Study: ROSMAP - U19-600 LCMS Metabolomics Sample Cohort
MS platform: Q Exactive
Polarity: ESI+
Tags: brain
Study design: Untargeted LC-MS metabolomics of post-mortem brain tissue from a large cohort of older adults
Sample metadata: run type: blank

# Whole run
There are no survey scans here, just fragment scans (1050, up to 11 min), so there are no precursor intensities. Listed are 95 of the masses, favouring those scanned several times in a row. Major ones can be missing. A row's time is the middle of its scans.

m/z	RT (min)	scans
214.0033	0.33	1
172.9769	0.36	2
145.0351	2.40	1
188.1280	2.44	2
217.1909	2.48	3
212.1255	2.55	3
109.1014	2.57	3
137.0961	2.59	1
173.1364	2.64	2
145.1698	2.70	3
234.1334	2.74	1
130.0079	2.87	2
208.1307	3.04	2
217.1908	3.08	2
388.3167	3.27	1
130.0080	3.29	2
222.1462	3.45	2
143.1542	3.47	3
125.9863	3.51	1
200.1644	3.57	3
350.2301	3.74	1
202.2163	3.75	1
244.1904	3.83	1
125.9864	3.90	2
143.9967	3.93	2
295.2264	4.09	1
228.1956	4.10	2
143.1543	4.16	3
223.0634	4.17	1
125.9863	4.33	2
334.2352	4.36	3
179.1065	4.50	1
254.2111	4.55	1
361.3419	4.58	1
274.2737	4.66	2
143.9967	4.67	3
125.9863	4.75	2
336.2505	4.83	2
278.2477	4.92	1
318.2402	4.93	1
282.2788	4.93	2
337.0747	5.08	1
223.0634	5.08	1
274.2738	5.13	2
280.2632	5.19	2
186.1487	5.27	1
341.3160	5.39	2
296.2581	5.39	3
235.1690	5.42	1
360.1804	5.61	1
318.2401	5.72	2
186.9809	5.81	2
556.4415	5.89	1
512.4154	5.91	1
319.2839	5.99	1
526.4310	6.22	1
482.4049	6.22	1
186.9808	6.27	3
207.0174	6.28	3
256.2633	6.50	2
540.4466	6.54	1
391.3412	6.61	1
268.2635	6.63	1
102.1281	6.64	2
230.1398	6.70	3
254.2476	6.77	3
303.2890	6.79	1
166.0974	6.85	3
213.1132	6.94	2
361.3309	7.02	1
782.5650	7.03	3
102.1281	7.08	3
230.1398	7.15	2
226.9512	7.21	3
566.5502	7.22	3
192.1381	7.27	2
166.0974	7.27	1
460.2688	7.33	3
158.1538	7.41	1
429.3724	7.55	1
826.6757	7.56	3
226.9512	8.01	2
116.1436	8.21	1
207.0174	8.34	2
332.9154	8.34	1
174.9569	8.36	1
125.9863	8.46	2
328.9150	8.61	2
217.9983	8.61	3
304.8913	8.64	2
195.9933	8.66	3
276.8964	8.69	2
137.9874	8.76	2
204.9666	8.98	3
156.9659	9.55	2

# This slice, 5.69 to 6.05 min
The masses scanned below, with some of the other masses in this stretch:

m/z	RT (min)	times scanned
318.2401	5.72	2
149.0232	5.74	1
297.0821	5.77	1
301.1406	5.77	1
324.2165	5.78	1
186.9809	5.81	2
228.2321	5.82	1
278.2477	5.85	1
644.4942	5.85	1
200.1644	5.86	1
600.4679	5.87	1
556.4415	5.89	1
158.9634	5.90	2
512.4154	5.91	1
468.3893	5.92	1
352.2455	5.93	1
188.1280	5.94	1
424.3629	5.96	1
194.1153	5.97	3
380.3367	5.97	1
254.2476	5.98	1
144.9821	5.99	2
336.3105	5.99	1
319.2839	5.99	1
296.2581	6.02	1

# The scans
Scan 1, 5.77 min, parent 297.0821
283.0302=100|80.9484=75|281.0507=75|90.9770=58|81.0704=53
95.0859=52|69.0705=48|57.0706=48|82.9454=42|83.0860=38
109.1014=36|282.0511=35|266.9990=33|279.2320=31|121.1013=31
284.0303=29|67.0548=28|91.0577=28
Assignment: Likely metal adduct ion. This scan alone may not settle the call.

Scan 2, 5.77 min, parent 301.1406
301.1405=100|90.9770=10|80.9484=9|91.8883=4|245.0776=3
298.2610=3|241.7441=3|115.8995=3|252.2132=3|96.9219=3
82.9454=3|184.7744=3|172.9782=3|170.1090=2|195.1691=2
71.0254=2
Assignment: Ion formula C16H22NaO4+; adduct and structure open. This scan alone may not settle the call.

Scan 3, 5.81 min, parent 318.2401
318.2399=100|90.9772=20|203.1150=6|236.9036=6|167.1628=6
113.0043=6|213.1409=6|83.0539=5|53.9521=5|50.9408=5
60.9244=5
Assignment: Ion formula C18H33NNaO2+; adduct and structure open. This ion alone may not settle the call.

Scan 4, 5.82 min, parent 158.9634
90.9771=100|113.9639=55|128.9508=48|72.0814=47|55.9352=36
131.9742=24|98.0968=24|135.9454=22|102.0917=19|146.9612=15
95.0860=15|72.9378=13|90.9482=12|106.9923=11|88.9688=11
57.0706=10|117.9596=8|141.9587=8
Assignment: Unknown.

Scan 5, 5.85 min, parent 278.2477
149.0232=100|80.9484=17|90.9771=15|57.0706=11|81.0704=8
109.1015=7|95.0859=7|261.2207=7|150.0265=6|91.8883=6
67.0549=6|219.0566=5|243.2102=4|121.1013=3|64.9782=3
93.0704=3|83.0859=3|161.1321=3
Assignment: Ion formula probably C18H32NO+. Some main peaks are unassigned, so the spectrum may be mixed.

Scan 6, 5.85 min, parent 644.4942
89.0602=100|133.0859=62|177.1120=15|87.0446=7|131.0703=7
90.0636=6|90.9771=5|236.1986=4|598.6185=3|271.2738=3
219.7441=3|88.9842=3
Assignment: Ion C32H70NO11+, likely [M+NH4]+ of C32H66O11; structure open.
Possible structures for C32H66O11 [M+NH4]+ (probability): CCCCCCCCCCCCOCCOCCOCCOCCOCCOCCOCCOCCOCCOCCO (0.37) | CC(C)CC(C)CC(CC(C)C)OCCOCCOCCOCCOCCOCCOCCOCCOCCOCCO (0.06) | CCCCCCCCCCC(C)OCCOCCOCCOCCOCCOCCOCCOCCOCCOCCO (in silico) (0.04) | none of these (0.53)
Annotated peaks: 177.1120 C8H17O4+ | 133.0859 C6H13O3+ | 131.0703 C6H11O3+ | 89.0602 C4H9O2+ | 87.0446 C4H7O2+

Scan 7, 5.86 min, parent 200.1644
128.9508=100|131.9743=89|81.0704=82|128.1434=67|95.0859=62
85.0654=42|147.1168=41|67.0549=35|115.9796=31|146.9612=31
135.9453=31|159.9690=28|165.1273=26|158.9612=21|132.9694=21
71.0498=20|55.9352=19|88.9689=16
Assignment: Ion formula probably C11H22NO2+. This scan alone may not settle the call. Some main peaks are unassigned, so the spectrum may be mixed.

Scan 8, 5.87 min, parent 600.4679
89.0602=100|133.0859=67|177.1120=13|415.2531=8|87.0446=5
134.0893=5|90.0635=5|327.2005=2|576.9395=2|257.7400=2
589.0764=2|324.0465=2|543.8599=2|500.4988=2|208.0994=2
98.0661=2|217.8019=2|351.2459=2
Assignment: [M+NH4]+ of C30H62O10; probably Polidocanol, CCCCCCCCCCCCOCCOCCOCCOCCOCCOCCOCCOCCOCCO or a near isomer.
Annotated peaks: 415.2531 C18H39O10+ | 177.1120 C8H17O4+ | 133.0859 C6H13O3+ | 89.0602 C4H9O2+ | 87.0446 C4H7O2+

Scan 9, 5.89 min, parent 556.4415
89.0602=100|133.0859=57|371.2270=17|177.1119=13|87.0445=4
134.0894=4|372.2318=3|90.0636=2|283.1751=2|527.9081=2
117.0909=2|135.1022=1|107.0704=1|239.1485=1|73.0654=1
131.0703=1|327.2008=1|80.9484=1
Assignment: [M+NH4]+ of C28H58O9; probably Octaethylene glycol monododecyl ether, CCCCCCCCCCCCOCCOCCOCCOCCOCCOCCOCCOCCO or a near isomer.
Annotated peaks: 371.2270 C16H35O9+ | 177.1119 C8H17O4+ | 133.0859 C6H13O3+ | 89.0602 C4H9O2+

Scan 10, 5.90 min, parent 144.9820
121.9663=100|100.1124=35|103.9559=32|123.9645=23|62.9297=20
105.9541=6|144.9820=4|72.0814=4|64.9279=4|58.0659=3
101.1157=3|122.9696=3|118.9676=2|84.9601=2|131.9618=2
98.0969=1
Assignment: Likely inorganic or metal-containing ion.

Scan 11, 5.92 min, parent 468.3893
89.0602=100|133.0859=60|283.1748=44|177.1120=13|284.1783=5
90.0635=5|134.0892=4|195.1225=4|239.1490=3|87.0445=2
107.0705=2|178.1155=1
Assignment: Ion C24H54NO7+, likely [M+NH4]+ of C24H50O7; structure open.
Possible structures for C24H50O7 [M+NH4]+ (probability): Hexaethylene glycol monododecyl ether, CCCCCCCCCCCCOCCOCCOCCOCCOCCOCCO (0.38) | CCCCCCCCCCC(C)OCCOCCOCCOCCOCCOCCO (in silico) (0.05) | none of these (0.57)
Annotated peaks: 283.1748 C12H27O7+

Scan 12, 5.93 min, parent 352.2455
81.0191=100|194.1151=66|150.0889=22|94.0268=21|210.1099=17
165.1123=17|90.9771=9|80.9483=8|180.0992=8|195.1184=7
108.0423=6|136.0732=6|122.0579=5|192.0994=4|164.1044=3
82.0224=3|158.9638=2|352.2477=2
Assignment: Ion C18H35NNaO4+, likely [M+Na]+ of C18H35NO4; structure open.
Possible structures for C18H35NO4 [M+Na]+ (probability): CCCCCCCCC1OOC(CCCCCCCC(N)=O)O1 (in silico) (0.19) | none of these (0.81)
Annotated peaks: 352.2477 precursor | 210.1099 C9H17NNaO3+ | 194.1151 C9H17NNaO2+ | 180.0992 C8H15NNaO2+ | 165.1123 C7H17O4+ | 150.0889 C7H13NNaO+ | 136.0732 C6H11NNaO+ | 122.0579 C5H9NNaO+ | 108.0423 C4H7NNaO+ | 94.0268 C3H5NNaO+

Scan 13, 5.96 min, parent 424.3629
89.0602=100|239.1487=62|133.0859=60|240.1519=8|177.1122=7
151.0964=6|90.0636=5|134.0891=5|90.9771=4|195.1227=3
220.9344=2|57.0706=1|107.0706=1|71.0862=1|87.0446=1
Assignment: [M+NH4]+ of C22H46O6; probably Laureth-5, CCCCCCCCCCCCOCCOCCOCCOCCOCCO or a near isomer.
Possible structures for C22H46O6 [M+NH4]+ (probability): Laureth-5, CCCCCCCCCCCCOCCOCCOCCOCCOCCO (0.49) | CCCCCCCCCCC(C)OCCOCCOCCOCCOCCO (0.17) | CCCCCCCCCC(CC)OCCOCCOCCOCCOCCO (0.09) | CCCCCCCC(CCCC)OCCOCCOCCOCCOCCO (0.04) | none of these (0.21)
Annotated peaks: 239.1487 C10H23O6+ | 151.0964 C6H15O4+

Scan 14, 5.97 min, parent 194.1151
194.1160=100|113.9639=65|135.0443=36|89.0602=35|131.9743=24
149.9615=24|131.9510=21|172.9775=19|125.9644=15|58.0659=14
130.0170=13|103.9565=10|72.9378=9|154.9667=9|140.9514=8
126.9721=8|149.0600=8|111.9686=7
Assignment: Likely inorganic or metal-containing ion. This scan alone may not settle the call.

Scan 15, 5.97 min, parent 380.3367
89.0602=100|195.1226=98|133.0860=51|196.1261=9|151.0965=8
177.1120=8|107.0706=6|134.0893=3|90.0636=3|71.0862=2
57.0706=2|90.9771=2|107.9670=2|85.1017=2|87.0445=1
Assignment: Tentatively 3,6,9,12-Tetraoxatetracosan-1-ol, CCCCCCCCCCCCOCCOCCOCCOCCO or a related isomer (C20H42O5, [M+NH4]+). Class: Organooxygen compounds.
Annotated peaks: 195.1226 C8H19O5+ | 151.0965 C6H15O4+ | 107.0706 C4H11O3+

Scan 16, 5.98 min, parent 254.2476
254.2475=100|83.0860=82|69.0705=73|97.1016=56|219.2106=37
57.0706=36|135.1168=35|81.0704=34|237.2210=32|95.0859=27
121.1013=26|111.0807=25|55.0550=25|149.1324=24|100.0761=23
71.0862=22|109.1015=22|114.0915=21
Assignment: Ion C16H32NO+, likely [M+H]+ of C16H31NO; structure open.
Annotated peaks: 254.2475 precursor | 237.2210 C16H29O+ loss of NH3 | 219.2106 C16H27+ loss of H2O + NH3 | 135.1168 C10H15+ | 121.1013 C9H13+ | 114.0915 C6H12NO+ | 111.0807 C7H11O+ | 109.1015 C8H13+ | 100.0761 C5H10NO+ | 97.1016 C7H13+ | 95.0859 C7H11+ | 83.0860 C6H11+ | 81.0704 C6H9+ | 71.0862 C5H11+ | 69.0705 C5H9+ | 57.0706 C4H9+ | 55.0550 C4H7+

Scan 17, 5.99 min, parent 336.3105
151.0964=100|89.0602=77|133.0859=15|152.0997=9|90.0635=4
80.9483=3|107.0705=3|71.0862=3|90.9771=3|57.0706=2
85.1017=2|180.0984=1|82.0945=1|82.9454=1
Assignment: [M+NH4]+ of C18H38O4; probably Triethylene Glycol Monododecyl Ether, CCCCCCCCCCCCOCCOCCOCCO or a near isomer.
Annotated peaks: 151.0964 C6H15O4+

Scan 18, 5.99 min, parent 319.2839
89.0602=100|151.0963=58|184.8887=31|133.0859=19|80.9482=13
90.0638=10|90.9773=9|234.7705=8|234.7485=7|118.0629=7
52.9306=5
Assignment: Comes out with scan 17, and the two masses fit one molecule, C18H38O4, as [M+NH4]+ there and [M+H]+ here. [M+H]+ of C18H38O4; probably Triethylene Glycol Monododecyl Ether, CCCCCCCCCCCCOCCOCCOCCO or a near isomer. Class: Organooxygen compounds.
Annotated peaks: 151.0963 C6H15O4+

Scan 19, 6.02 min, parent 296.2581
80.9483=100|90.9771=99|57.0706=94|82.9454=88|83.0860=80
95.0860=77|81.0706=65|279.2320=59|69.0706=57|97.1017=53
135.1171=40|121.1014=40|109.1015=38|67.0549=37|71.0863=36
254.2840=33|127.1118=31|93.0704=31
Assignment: Ion formula C18H34NO2+; adduct and structure open.
Annotated peaks: 279.2320 C18H31O2+ loss of NH3 | 135.1171 C10H15+ | 127.1118 C8H15O+ | 121.1014 C9H13+ | 109.1015 C8H13+ | 97.1017 C7H13+ | 95.0860 C7H11+ | 93.0704 C7H9+ | 83.0860 C6H11+ | 81.0706 C6H9+ | 71.0863 C5H11+ | 69.0706 C5H9+ | 67.0549 C5H7+ | 57.0706 C4H9+

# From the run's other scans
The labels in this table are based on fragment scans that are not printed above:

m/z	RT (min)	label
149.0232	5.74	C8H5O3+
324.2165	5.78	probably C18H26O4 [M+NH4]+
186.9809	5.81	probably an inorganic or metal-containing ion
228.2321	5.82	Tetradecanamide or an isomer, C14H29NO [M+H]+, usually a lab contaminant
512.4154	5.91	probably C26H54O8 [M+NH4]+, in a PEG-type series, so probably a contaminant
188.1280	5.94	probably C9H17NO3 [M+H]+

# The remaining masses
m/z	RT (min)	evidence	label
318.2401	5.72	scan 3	probably C18H33NNaO2+
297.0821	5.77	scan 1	probably a metal adduct ion
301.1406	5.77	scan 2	probably C16H22NaO4+
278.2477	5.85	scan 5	tentatively C18H32NO+ (the spectrum may be mixed)
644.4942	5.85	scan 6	probably C32H66O11 [M+NH4]+, in a PEG-type series, so probably a contaminant
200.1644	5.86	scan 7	tentatively C11H22NO2+ (the spectrum may be mixed)
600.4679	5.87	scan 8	likely Polidocanol or an isomer, C30H62O10 [M+NH4]+, usually a lab contaminant
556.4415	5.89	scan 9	likely Octaethylene glycol monododecyl ether or an isomer, C28H58O9 [M+NH4]+, usually a lab contaminant
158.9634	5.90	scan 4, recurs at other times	no label (perhaps background, or a peak's tail)
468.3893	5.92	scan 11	probably C24H50O7 [M+NH4]+, in a PEG-type series, so probably a contaminant
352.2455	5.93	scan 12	probably C18H35NO4 [M+Na]+
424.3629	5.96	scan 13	likely Laureth-5 or an isomer, C22H46O6 [M+NH4]+, usually a lab contaminant
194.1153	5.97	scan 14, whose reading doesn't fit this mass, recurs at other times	no label (perhaps background, or a peak's tail)
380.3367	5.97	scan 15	tentatively 3,6,9,12-Tetraoxatetracosan-1-ol or an isomer, C20H42O5 [M+NH4]+, usually a lab contaminant
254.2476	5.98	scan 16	probably C16H31NO [M+H]+
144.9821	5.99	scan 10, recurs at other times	probably an inorganic or metal-containing ion (perhaps background, or a peak's tail)
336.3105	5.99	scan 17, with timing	probably [M+NH4]+ of the molecule that gives 319.2839 (likely Triethylene Glycol Monododecyl Ether or an isomer), usually a lab contaminant
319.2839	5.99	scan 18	likely Triethylene Glycol Monododecyl Ether or an isomer, C18H38O4 [M+H]+, usually a lab contaminant
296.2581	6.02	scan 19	C18H34NO2+

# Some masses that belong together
- At 5.99 min, 2 masses probably come from one molecule, likely Triethylene Glycol Monododecyl Ether or an isomer (C18H38O4), usually a lab contaminant: 319.2839 [M+H]+ and 336.3105 [M+NH4]+.